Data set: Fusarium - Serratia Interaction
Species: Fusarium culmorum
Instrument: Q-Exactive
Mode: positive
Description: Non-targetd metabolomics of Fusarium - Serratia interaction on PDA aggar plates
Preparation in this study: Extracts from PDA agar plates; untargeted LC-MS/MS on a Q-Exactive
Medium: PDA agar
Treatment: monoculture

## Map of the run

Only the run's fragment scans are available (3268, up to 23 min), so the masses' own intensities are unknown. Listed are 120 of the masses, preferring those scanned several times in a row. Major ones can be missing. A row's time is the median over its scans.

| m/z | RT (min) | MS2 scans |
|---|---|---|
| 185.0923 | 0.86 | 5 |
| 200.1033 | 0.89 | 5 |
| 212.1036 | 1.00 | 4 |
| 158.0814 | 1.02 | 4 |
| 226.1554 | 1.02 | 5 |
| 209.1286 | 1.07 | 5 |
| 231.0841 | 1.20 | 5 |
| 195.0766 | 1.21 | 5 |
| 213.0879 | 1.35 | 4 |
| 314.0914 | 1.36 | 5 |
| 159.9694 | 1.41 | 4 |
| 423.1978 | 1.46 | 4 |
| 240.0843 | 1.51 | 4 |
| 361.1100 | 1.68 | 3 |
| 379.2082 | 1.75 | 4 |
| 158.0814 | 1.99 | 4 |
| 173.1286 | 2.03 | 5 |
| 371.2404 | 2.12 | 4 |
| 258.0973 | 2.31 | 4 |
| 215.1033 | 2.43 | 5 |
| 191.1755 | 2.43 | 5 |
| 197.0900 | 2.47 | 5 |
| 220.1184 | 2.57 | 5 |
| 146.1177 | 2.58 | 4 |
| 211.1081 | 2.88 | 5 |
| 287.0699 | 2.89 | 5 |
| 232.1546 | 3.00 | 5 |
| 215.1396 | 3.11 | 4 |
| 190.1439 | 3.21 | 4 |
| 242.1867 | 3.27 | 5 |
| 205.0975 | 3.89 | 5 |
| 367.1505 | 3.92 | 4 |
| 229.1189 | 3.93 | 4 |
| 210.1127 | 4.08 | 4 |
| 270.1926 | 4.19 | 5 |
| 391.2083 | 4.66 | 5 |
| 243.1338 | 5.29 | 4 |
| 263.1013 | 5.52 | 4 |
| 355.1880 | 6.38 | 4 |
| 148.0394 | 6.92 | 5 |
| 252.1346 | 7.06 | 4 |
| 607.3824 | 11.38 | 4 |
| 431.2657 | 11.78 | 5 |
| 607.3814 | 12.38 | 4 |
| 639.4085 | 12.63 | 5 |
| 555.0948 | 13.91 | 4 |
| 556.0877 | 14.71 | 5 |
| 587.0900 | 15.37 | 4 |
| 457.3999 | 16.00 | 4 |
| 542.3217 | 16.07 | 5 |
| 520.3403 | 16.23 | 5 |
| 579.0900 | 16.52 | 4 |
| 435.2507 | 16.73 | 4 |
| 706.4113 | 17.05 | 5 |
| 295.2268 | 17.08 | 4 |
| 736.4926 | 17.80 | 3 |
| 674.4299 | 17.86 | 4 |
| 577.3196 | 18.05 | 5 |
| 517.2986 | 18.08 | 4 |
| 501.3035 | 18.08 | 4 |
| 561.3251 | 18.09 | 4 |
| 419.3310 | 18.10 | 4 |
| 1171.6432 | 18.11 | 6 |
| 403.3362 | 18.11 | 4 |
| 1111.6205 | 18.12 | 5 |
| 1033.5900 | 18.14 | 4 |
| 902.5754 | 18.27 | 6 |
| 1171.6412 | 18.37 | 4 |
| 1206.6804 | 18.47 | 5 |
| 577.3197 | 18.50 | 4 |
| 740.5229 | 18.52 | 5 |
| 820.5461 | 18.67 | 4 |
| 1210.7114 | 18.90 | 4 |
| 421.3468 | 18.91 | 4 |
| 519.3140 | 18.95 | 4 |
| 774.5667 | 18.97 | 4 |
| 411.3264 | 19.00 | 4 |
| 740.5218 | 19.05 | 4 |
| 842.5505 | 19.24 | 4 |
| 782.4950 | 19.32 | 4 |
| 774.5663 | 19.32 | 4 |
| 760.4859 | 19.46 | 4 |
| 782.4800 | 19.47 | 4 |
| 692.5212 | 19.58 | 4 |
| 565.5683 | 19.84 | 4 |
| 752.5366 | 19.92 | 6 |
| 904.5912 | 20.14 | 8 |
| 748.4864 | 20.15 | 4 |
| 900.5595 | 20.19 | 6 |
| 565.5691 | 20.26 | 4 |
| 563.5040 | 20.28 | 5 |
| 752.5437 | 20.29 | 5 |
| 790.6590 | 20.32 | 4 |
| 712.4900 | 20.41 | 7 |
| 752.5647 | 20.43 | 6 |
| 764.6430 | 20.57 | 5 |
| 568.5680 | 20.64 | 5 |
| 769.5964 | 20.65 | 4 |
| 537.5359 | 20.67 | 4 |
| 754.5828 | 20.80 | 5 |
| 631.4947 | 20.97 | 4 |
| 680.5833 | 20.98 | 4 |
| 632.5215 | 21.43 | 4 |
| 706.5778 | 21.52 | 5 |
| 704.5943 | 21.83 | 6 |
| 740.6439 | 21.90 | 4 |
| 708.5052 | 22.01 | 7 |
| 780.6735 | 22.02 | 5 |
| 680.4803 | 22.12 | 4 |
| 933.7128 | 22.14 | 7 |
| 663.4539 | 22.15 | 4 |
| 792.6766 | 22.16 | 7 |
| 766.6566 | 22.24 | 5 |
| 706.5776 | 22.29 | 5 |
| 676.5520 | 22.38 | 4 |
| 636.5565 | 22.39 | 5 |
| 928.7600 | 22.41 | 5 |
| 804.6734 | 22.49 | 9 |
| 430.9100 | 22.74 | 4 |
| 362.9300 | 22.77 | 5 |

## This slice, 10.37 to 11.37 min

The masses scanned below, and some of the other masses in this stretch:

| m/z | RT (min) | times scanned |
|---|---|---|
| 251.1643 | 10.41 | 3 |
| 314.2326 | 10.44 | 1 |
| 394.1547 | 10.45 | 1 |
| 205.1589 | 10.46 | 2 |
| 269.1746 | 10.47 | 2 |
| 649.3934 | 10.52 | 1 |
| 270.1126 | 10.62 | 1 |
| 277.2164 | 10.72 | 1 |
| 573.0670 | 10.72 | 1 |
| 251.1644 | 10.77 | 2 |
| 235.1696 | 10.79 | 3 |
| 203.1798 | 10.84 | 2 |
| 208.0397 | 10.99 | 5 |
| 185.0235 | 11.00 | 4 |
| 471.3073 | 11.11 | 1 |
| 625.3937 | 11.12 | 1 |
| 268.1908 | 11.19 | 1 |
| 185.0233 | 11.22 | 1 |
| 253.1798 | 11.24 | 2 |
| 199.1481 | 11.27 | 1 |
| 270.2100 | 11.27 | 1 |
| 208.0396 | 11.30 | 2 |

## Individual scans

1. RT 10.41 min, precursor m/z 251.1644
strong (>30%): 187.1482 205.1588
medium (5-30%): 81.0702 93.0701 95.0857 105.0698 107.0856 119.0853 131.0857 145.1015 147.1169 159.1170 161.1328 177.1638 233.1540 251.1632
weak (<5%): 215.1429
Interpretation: Composition C15H23O3+; not identified further. Estimated probability 1.00.
Assigned peaks:
- 81.0702 = C6H9+
- 93.0701 = C7H9+
- 95.0857 = C7H11+
- 105.0698 = C8H9+
- 107.0856 = C8H11+
- 119.0853 = C9H11+
- 131.0857 = C10H11+
- 145.1015 = C11H13+
- 147.1169 = C11H15+
- 159.1170 = C12H15+ (loss of C3H8O3)
- 161.1328 = C12H17+ (loss of C3H6O3)
- 177.1638 = C13H21+ (loss of C2H2O3)
- 187.1482 = C14H19+ (loss of CH2O2 + H2O)
- 205.1588 = C14H21O+ (loss of CH2O2)
- 215.1429 = C15H19O+ (loss of 2 H2O)
- 233.1540 = C15H21O2+ (loss of H2O)
- 251.1632 = C15H23O3+ (precursor)

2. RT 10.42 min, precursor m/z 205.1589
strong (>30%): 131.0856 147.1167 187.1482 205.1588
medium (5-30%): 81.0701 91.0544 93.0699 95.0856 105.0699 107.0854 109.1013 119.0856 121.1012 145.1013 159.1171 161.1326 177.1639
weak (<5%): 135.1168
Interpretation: Composition C14H21O+; not identified further. Estimated probability 1.00.
Assigned peaks:
- 81.0701 = C6H9+
- 91.0544 = C7H7+
- 93.0699 = C7H9+
- 95.0856 = C7H11+
- 105.0699 = C8H9+
- 107.0854 = C8H11+ (loss of C6H10O)
- 109.1013 = C8H13+ (loss of C6H8O)
- 119.0856 = C9H11+ (loss of C5H10O)
- 121.1012 = C9H13+ (loss of C5H8O)
- 131.0856 = C10H11+ (loss of C4H10O)
- 145.1013 = C11H13+ (loss of C3H8O)
- 147.1167 = C11H15+ (loss of C3H6O)
- 159.1171 = C12H15+ (loss of C2H6O)
- 161.1326 = C12H17+ (loss of C2H4O)
- 177.1639 = C13H21+ (loss of CO)
- 187.1482 = C14H19+ (loss of H2O)
- 205.1588 = C14H21O+ (precursor)

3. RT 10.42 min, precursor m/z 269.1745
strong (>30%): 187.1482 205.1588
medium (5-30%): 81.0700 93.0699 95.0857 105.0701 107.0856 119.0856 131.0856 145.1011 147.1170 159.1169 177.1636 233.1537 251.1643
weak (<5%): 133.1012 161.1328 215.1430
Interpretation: C15H25O4+; most likely C15H24O4 as [M+H]+. No structure assigned. Estimated probability 0.93.
Assigned peaks:
- 81.0700 = C6H9+
- 93.0699 = C7H9+
- 95.0857 = C7H11+
- 105.0701 = C8H9+
- 107.0856 = C8H11+
- 119.0856 = C9H11+
- 131.0856 = C10H11+
- 145.1011 = C11H13+
- 147.1170 = C11H15+
- 159.1169 = C12H15+
- 177.1636 = C13H21+ (loss of C2H4O4)
- 187.1482 = C14H19+
- 205.1588 = C14H21O+ (loss of CH2O2 + H2O)
- 233.1537 = C15H21O2+ (loss of 2 H2O)
- 251.1643 = C15H23O3+ (loss of H2O)

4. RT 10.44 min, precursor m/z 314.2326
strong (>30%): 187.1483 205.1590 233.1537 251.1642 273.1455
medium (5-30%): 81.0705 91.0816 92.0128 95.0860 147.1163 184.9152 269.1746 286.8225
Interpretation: C17H32NO4+; most likely C17H28O4 as [M+NH4]+. No structure assigned. Estimated probability 0.91.
Assigned peaks:
- 81.0705 = C6H9+
- 95.0860 = C7H11+
- 147.1163 = C11H15+
- 187.1483 = C14H19+
- 205.1590 = C14H21O+
- 233.1537 = C15H21O2+
- 251.1642 = C15H23O3+
- 269.1746 = C15H25O4+ (loss of C2H7N)

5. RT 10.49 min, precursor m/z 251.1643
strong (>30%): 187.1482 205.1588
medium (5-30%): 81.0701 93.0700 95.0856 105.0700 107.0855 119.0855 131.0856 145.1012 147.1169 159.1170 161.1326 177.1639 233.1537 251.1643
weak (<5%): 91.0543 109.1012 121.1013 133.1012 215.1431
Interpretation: Composition C15H23O3+; not identified further. Estimated probability 1.00.
Assigned peaks:
- 81.0701 = C6H9+
- 91.0543 = C7H7+
- 93.0700 = C7H9+
- 95.0856 = C7H11+
- 105.0700 = C8H9+
- 107.0855 = C8H11+
- 119.0855 = C9H11+
- 131.0856 = C10H11+
- 145.1012 = C11H13+
- 147.1169 = C11H15+
- 159.1170 = C12H15+ (loss of C3H8O3)
- 161.1326 = C12H17+ (loss of C3H6O3)
- 177.1639 = C13H21+ (loss of C2H2O3)
- 187.1482 = C14H19+ (loss of CH2O2 + H2O)
- 205.1588 = C14H21O+ (loss of CH2O2)
- 233.1537 = C15H21O2+ (loss of H2O)
- 251.1643 = C15H23O3+ (precursor)

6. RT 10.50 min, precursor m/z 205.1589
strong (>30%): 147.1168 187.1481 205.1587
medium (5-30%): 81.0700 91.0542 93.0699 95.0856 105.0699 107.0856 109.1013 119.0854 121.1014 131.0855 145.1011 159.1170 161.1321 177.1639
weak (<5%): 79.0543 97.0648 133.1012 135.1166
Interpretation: Composition C14H21O+; not identified further. Estimated probability 1.00.
Assigned peaks:
- 81.0700 = C6H9+
- 91.0542 = C7H7+
- 93.0699 = C7H9+
- 95.0856 = C7H11+
- 97.0648 = C6H9O+
- 105.0699 = C8H9+
- 107.0856 = C8H11+ (loss of C6H10O)
- 109.1013 = C8H13+ (loss of C6H8O)
- 119.0854 = C9H11+ (loss of C5H10O)
- 121.1014 = C9H13+ (loss of C5H8O)
- 131.0855 = C10H11+ (loss of C4H10O)
- 145.1011 = C11H13+ (loss of C3H8O)
- 147.1168 = C11H15+ (loss of C3H6O)
- 159.1170 = C12H15+ (loss of C2H6O)
- 161.1321 = C12H17+ (loss of C2H4O)
- 177.1639 = C13H21+ (loss of CO)
- 187.1481 = C14H19+ (loss of H2O)
- 205.1587 = C14H21O+ (precursor)

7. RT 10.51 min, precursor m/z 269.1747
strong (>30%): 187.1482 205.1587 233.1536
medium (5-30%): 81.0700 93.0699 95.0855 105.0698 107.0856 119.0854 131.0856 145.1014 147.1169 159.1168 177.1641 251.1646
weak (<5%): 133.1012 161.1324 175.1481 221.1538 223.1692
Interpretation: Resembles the [M+H]+ spectrum of Zaluzanin C, 15-hydroxy (C=C1C(=O)OC2C1CCC(=C)C1CC(O)C(CO)C12, m/z 265.1434); the precursor differs by +H4. (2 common, 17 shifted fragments) Likely C15H24O4, observed as [M+H]+. The scaffold is a hypothesis.
Assigned peaks:
- 81.0700 = C6H9+
- 93.0699 = C7H9+
- 95.0855 = C7H11+
- 105.0698 = C8H9+
- 119.0854 = C9H11+
- 131.0856 = C10H11+
- 133.1012 = C10H13+
- 145.1014 = C11H13+
- 147.1169 = C11H15+
- 159.1168 = C12H15+
- 161.1324 = C12H17+
- 175.1481 = C13H19+ (loss of C2H6O4)
- 177.1641 = C13H21+ (loss of C2H4O4)
- 187.1482 = C14H19+
- 205.1587 = C14H21O+ (loss of CH2O2 + H2O)
- 221.1538 = C14H21O2+ (loss of CH4O2)
- 223.1692 = C14H23O2+ (loss of CH2O2)
- 233.1536 = C15H21O2+ (loss of 2 H2O)
- 251.1646 = C15H23O3+ (loss of H2O)

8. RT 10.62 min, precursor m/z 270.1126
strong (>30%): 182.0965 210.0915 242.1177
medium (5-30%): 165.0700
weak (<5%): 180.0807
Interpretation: C16H16NO3+; most likely C16H15NO3 as [M+H]+. No structure assigned. Estimated probability 0.98.
Assigned peaks:
- 165.0700 = C13H9+
- 180.0807 = C13H10N+ (loss of C3H6O3)
- 182.0965 = C13H12N+ (loss of C3H4O3)
- 210.0915 = C14H12NO+ (loss of C2H4O2)
- 242.1177 = C15H16NO2+ (loss of CO)

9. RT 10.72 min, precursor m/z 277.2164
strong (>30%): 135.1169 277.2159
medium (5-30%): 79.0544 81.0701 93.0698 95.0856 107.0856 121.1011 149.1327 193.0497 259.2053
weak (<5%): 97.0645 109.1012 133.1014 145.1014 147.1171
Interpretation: Composition C18H29O2+; not identified further. Estimated probability 1.00.
Assigned peaks:
- 79.0544 = C6H7+
- 81.0701 = C6H9+
- 93.0698 = C7H9+
- 95.0856 = C7H11+
- 97.0645 = C6H9O+
- 107.0856 = C8H11+
- 109.1012 = C8H13+
- 121.1011 = C9H13+
- 133.1014 = C10H13+
- 135.1169 = C10H15+
- 145.1014 = C11H13+
- 147.1171 = C11H15+
- 149.1327 = C11H17+
- 259.2053 = C18H27O+ (loss of H2O)
- 277.2159 = C18H29O2+ (precursor)

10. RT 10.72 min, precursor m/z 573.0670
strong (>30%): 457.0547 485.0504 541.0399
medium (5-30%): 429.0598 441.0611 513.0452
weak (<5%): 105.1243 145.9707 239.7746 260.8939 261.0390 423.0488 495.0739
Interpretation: Composition C29H17O13+; not identified further. Estimated probability 0.94.
Assigned peaks:
- 261.0390 = C13H9O6+
- 429.0598 = C24H13O8+
- 441.0611 = C25H13O8+
- 457.0547 = C25H13O9+

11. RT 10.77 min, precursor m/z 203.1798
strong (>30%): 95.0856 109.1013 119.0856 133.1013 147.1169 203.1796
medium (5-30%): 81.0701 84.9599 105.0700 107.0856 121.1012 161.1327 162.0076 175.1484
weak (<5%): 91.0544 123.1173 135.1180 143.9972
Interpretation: Composition C15H23+; not identified further. Estimated probability 1.00.
Assigned peaks:
- 81.0701 = C6H9+
- 91.0544 = C7H7+
- 95.0856 = C7H11+
- 105.0700 = C8H9+ (loss of C7H14)
- 107.0856 = C8H11+ (loss of C7H12)
- 109.1013 = C8H13+ (loss of C7H10)
- 119.0856 = C9H11+ (loss of C6H12)
- 121.1012 = C9H13+ (loss of C6H10)
- 123.1173 = C9H15+ (loss of C6H8)
- 133.1013 = C10H13+ (loss of C5H10)
- 147.1169 = C11H15+ (loss of C4H8)
- 161.1327 = C12H17+ (loss of C3H6)
- 175.1484 = C13H19+ (loss of C2H4)
- 203.1796 = C15H23+ (precursor)

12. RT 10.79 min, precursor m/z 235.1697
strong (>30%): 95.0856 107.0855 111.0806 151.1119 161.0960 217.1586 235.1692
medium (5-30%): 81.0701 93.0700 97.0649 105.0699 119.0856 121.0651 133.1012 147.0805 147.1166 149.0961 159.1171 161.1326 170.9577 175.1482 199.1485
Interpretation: Composition C15H23O2+; not identified further. Estimated probability 1.00.
Assigned peaks:
- 81.0701 = C6H9+
- 93.0700 = C7H9+
- 95.0856 = C7H11+
- 97.0649 = C6H9O+
- 105.0699 = C8H9+
- 107.0855 = C8H11+
- 111.0806 = C7H11O+
- 119.0856 = C9H11+
- 121.0651 = C8H9O+
- 133.1012 = C10H13+
- 147.0805 = C10H11O+ (loss of C5H12O)
- 147.1166 = C11H15+ (loss of C4H8O2)
- 149.0961 = C10H13O+ (loss of C5H10O)
- 151.1119 = C10H15O+ (loss of C5H8O)
- 159.1171 = C12H15+ (loss of C3H8O2)
- 161.0960 = C11H13O+ (loss of C4H10O)
- 161.1326 = C12H17+ (loss of C3H6O2)
- 175.1482 = C13H19+ (loss of C2H4O2)
- 199.1485 = C15H19+ (loss of 2 H2O)
- 217.1586 = C15H21O+ (loss of H2O)
- 235.1692 = C15H23O2+ (precursor)

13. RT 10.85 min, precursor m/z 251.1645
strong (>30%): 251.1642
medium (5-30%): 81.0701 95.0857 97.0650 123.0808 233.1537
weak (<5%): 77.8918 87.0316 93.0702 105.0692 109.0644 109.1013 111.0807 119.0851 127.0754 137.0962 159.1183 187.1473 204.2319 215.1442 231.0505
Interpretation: C15H23O3+; most likely C15H22O3 as [M+H]+. No structure assigned. Estimated probability 0.95.
Assigned peaks:
- 81.0701 = C6H9+
- 93.0702 = C7H9+
- 95.0857 = C7H11+
- 97.0650 = C6H9O+
- 105.0692 = C8H9+
- 109.0644 = C7H9O+
- 109.1013 = C8H13+
- 111.0807 = C7H11O+
- 119.0851 = C9H11+
- 123.0808 = C8H11O+
- 127.0754 = C7H11O2+
- 137.0962 = C9H13O+
- 187.1473 = C14H19+ (loss of CH2O2 + H2O)
- 215.1442 = C15H19O+ (loss of 2 H2O)
- 233.1537 = C15H21O2+ (loss of H2O)
- 251.1642 = C15H23O3+ (precursor)

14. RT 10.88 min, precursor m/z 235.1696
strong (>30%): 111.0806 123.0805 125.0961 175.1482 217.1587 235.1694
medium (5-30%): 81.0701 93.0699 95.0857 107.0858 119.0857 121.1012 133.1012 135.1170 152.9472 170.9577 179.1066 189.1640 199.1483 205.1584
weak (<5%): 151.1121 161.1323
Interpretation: Composition C15H23O2+; not identified further. Estimated probability 1.00.
Assigned peaks:
- 81.0701 = C6H9+
- 93.0699 = C7H9+
- 95.0857 = C7H11+
- 107.0858 = C8H11+
- 111.0806 = C7H11O+
- 119.0857 = C9H11+
- 121.1012 = C9H13+
- 123.0805 = C8H11O+
- 125.0961 = C8H13O+
- 133.1012 = C10H13+
- 135.1170 = C10H15+
- 151.1121 = C10H15O+ (loss of C5H8O)
- 161.1323 = C12H17+ (loss of C3H6O2)
- 175.1482 = C13H19+ (loss of C2H4O2)
- 179.1066 = C11H15O2+ (loss of C4H8)
- 189.1640 = C14H21+ (loss of CH2O2)
- 199.1483 = C15H19+ (loss of 2 H2O)
- 205.1584 = C14H21O+ (loss of CH2O)
- 217.1587 = C15H21O+ (loss of H2O)
- 235.1694 = C15H23O2+ (precursor)

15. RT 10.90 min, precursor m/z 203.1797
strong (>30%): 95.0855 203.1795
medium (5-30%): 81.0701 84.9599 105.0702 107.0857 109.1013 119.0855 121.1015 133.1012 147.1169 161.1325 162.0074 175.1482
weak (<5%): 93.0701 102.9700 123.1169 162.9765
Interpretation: Composition C15H23+; not identified further. Estimated probability 1.00.
Assigned peaks:
- 81.0701 = C6H9+
- 93.0701 = C7H9+
- 95.0855 = C7H11+
- 105.0702 = C8H9+ (loss of C7H14)
- 107.0857 = C8H11+ (loss of C7H12)
- 109.1013 = C8H13+ (loss of C7H10)
- 119.0855 = C9H11+ (loss of C6H12)
- 121.1015 = C9H13+ (loss of C6H10)
- 123.1169 = C9H15+ (loss of C6H8)
- 133.1012 = C10H13+ (loss of C5H10)
- 147.1169 = C11H15+ (loss of C4H8)
- 161.1325 = C12H17+ (loss of C3H6)
- 175.1482 = C13H19+ (loss of C2H4)
- 203.1795 = C15H23+ (precursor)

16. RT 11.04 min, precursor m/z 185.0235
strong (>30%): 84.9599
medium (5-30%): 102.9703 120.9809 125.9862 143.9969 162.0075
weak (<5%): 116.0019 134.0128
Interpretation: Reads as calcium adduct ion (CaC5H9N2O3+). Estimated probability 0.93.

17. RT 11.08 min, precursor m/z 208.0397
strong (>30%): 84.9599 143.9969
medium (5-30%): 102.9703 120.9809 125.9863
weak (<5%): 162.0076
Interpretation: Reads as calcium adduct ion (CaC7H10N3O2+). Estimated probability 0.80.

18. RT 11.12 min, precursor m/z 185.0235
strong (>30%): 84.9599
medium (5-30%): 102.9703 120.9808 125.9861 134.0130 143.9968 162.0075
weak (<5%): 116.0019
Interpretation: Reads as calcium adduct ion (CaC5H9N2O3+). Estimated probability 0.93.

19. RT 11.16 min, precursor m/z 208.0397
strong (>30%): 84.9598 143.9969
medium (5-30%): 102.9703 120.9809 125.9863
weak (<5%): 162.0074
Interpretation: Reads as calcium adduct ion (CaC7H10N3O2+). Estimated probability 0.80.

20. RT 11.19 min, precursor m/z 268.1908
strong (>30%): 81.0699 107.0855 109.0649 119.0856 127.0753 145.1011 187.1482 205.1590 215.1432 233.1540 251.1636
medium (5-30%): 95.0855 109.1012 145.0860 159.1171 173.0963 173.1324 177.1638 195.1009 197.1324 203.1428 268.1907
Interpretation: C15H26NO3+; most likely C15H22O3 as [M+NH4]+. No structure assigned. Estimated probability 0.99.
Assigned peaks:
- 81.0699 = C6H9+
- 95.0855 = C7H11+
- 107.0855 = C8H11+
- 109.0649 = C7H9O+
- 109.1012 = C8H13+
- 119.0856 = C9H11+
- 127.0753 = C7H11O2+
- 145.0860 = C7H13O3+
- 145.1011 = C11H13+
- 159.1171 = C12H15+
- 173.0963 = C12H13O+
- 173.1324 = C13H17+
- 177.1638 = C13H21+ (loss of C2H5NO3)
- 187.1482 = C14H19+
- 195.1009 = C11H15O3+ (loss of C4H11N)
- 197.1324 = C15H17+
- 203.1428 = C14H19O+
- 205.1590 = C14H21O+ (loss of CH5NO2)
- 215.1432 = C15H19O+ (loss of 2 H2O + NH3)
- 233.1540 = C15H21O2+ (loss of H2O + NH3)
- 251.1636 = C15H23O3+ (loss of NH3)
- 268.1907 = C15H26NO3+ (precursor)

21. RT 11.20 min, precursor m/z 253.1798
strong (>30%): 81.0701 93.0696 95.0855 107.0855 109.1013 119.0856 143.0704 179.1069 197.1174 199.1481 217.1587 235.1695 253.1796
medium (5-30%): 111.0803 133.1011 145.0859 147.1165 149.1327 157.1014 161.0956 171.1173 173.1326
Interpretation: C15H25O3+; most likely C15H24O3 as [M+H]+. No structure assigned. Estimated probability 0.91.
Assigned peaks:
- 81.0701 = C6H9+
- 93.0696 = C7H9+
- 95.0855 = C7H11+
- 107.0855 = C8H11+
- 109.1013 = C8H13+
- 111.0803 = C7H11O+
- 119.0856 = C9H11+
- 133.1011 = C10H13+
- 143.0704 = C7H11O3+
- 145.0859 = C7H13O3+
- 147.1165 = C11H15+
- 149.1327 = C11H17+
- 157.1014 = C12H13+
- 171.1173 = C13H15+
- 173.1326 = C13H17+
- 179.1069 = C11H15O2+ (loss of C4H10O)
- 197.1174 = C11H17O3+ (loss of C4H8)
- 199.1481 = C15H19+ (loss of 3 H2O)
- 217.1587 = C15H21O+ (loss of 2 H2O)
- 235.1695 = C15H23O2+ (loss of H2O)
- 253.1796 = C15H25O3+ (precursor)

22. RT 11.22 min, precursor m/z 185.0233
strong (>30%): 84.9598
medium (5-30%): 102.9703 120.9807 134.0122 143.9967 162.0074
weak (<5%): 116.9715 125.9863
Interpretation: Reads as calcium adduct ion (CaC5H9N2O3+). Estimated probability 0.93.

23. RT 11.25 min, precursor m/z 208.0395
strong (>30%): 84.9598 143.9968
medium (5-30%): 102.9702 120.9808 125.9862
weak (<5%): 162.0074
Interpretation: Reads as calcium adduct ion (CaC7H10N3O2+). Estimated probability 0.80.

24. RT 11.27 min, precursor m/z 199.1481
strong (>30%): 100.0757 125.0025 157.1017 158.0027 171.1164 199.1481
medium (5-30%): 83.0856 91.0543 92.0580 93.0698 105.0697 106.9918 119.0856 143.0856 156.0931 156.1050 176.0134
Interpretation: Best ion formula, uncertain: C15H19+.

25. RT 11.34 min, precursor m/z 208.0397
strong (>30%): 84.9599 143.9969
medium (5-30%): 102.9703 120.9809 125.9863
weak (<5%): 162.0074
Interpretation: Reads as calcium adduct ion (CaC7H10N3O2+). Estimated probability 0.80.

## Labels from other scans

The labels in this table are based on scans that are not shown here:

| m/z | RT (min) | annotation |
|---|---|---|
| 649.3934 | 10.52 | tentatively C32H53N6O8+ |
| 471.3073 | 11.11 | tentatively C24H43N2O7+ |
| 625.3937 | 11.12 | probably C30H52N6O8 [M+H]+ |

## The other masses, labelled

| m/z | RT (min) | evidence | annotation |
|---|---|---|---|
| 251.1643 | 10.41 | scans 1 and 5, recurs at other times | C15H23O3+ (perhaps background, or a peak's tail) |
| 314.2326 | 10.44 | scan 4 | probably C17H28O4 [M+NH4]+ |
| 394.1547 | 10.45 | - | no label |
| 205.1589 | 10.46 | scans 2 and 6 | C14H21O+ |
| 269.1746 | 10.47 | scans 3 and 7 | probably C15H24O4 [M+H]+ |
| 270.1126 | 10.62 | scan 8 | probably C16H15NO3 [M+H]+ |
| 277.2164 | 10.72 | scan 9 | C18H29O2+ |
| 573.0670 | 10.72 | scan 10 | C29H17O13+ |
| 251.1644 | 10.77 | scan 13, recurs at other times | probably C15H22O3 [M+H]+ (perhaps background, or a peak's tail) |
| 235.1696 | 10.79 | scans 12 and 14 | C15H23O2+ |
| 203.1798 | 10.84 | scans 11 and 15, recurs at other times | C15H23+ (perhaps background, or a peak's tail) |
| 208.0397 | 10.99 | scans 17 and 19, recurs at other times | probably a calcium adduct ion (perhaps background, or a peak's tail) |
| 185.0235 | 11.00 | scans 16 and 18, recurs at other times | probably a calcium adduct ion (perhaps background, or a peak's tail) |
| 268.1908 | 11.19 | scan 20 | probably C15H22O3 [M+NH4]+ |
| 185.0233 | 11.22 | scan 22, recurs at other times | probably a calcium adduct ion (perhaps background, or a peak's tail) |
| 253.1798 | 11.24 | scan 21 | probably C15H24O3 [M+H]+ |
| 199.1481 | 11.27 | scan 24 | tentatively C15H19+ |
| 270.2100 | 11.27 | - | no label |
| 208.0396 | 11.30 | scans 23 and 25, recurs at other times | probably a calcium adduct ion (perhaps background, or a peak's tail) |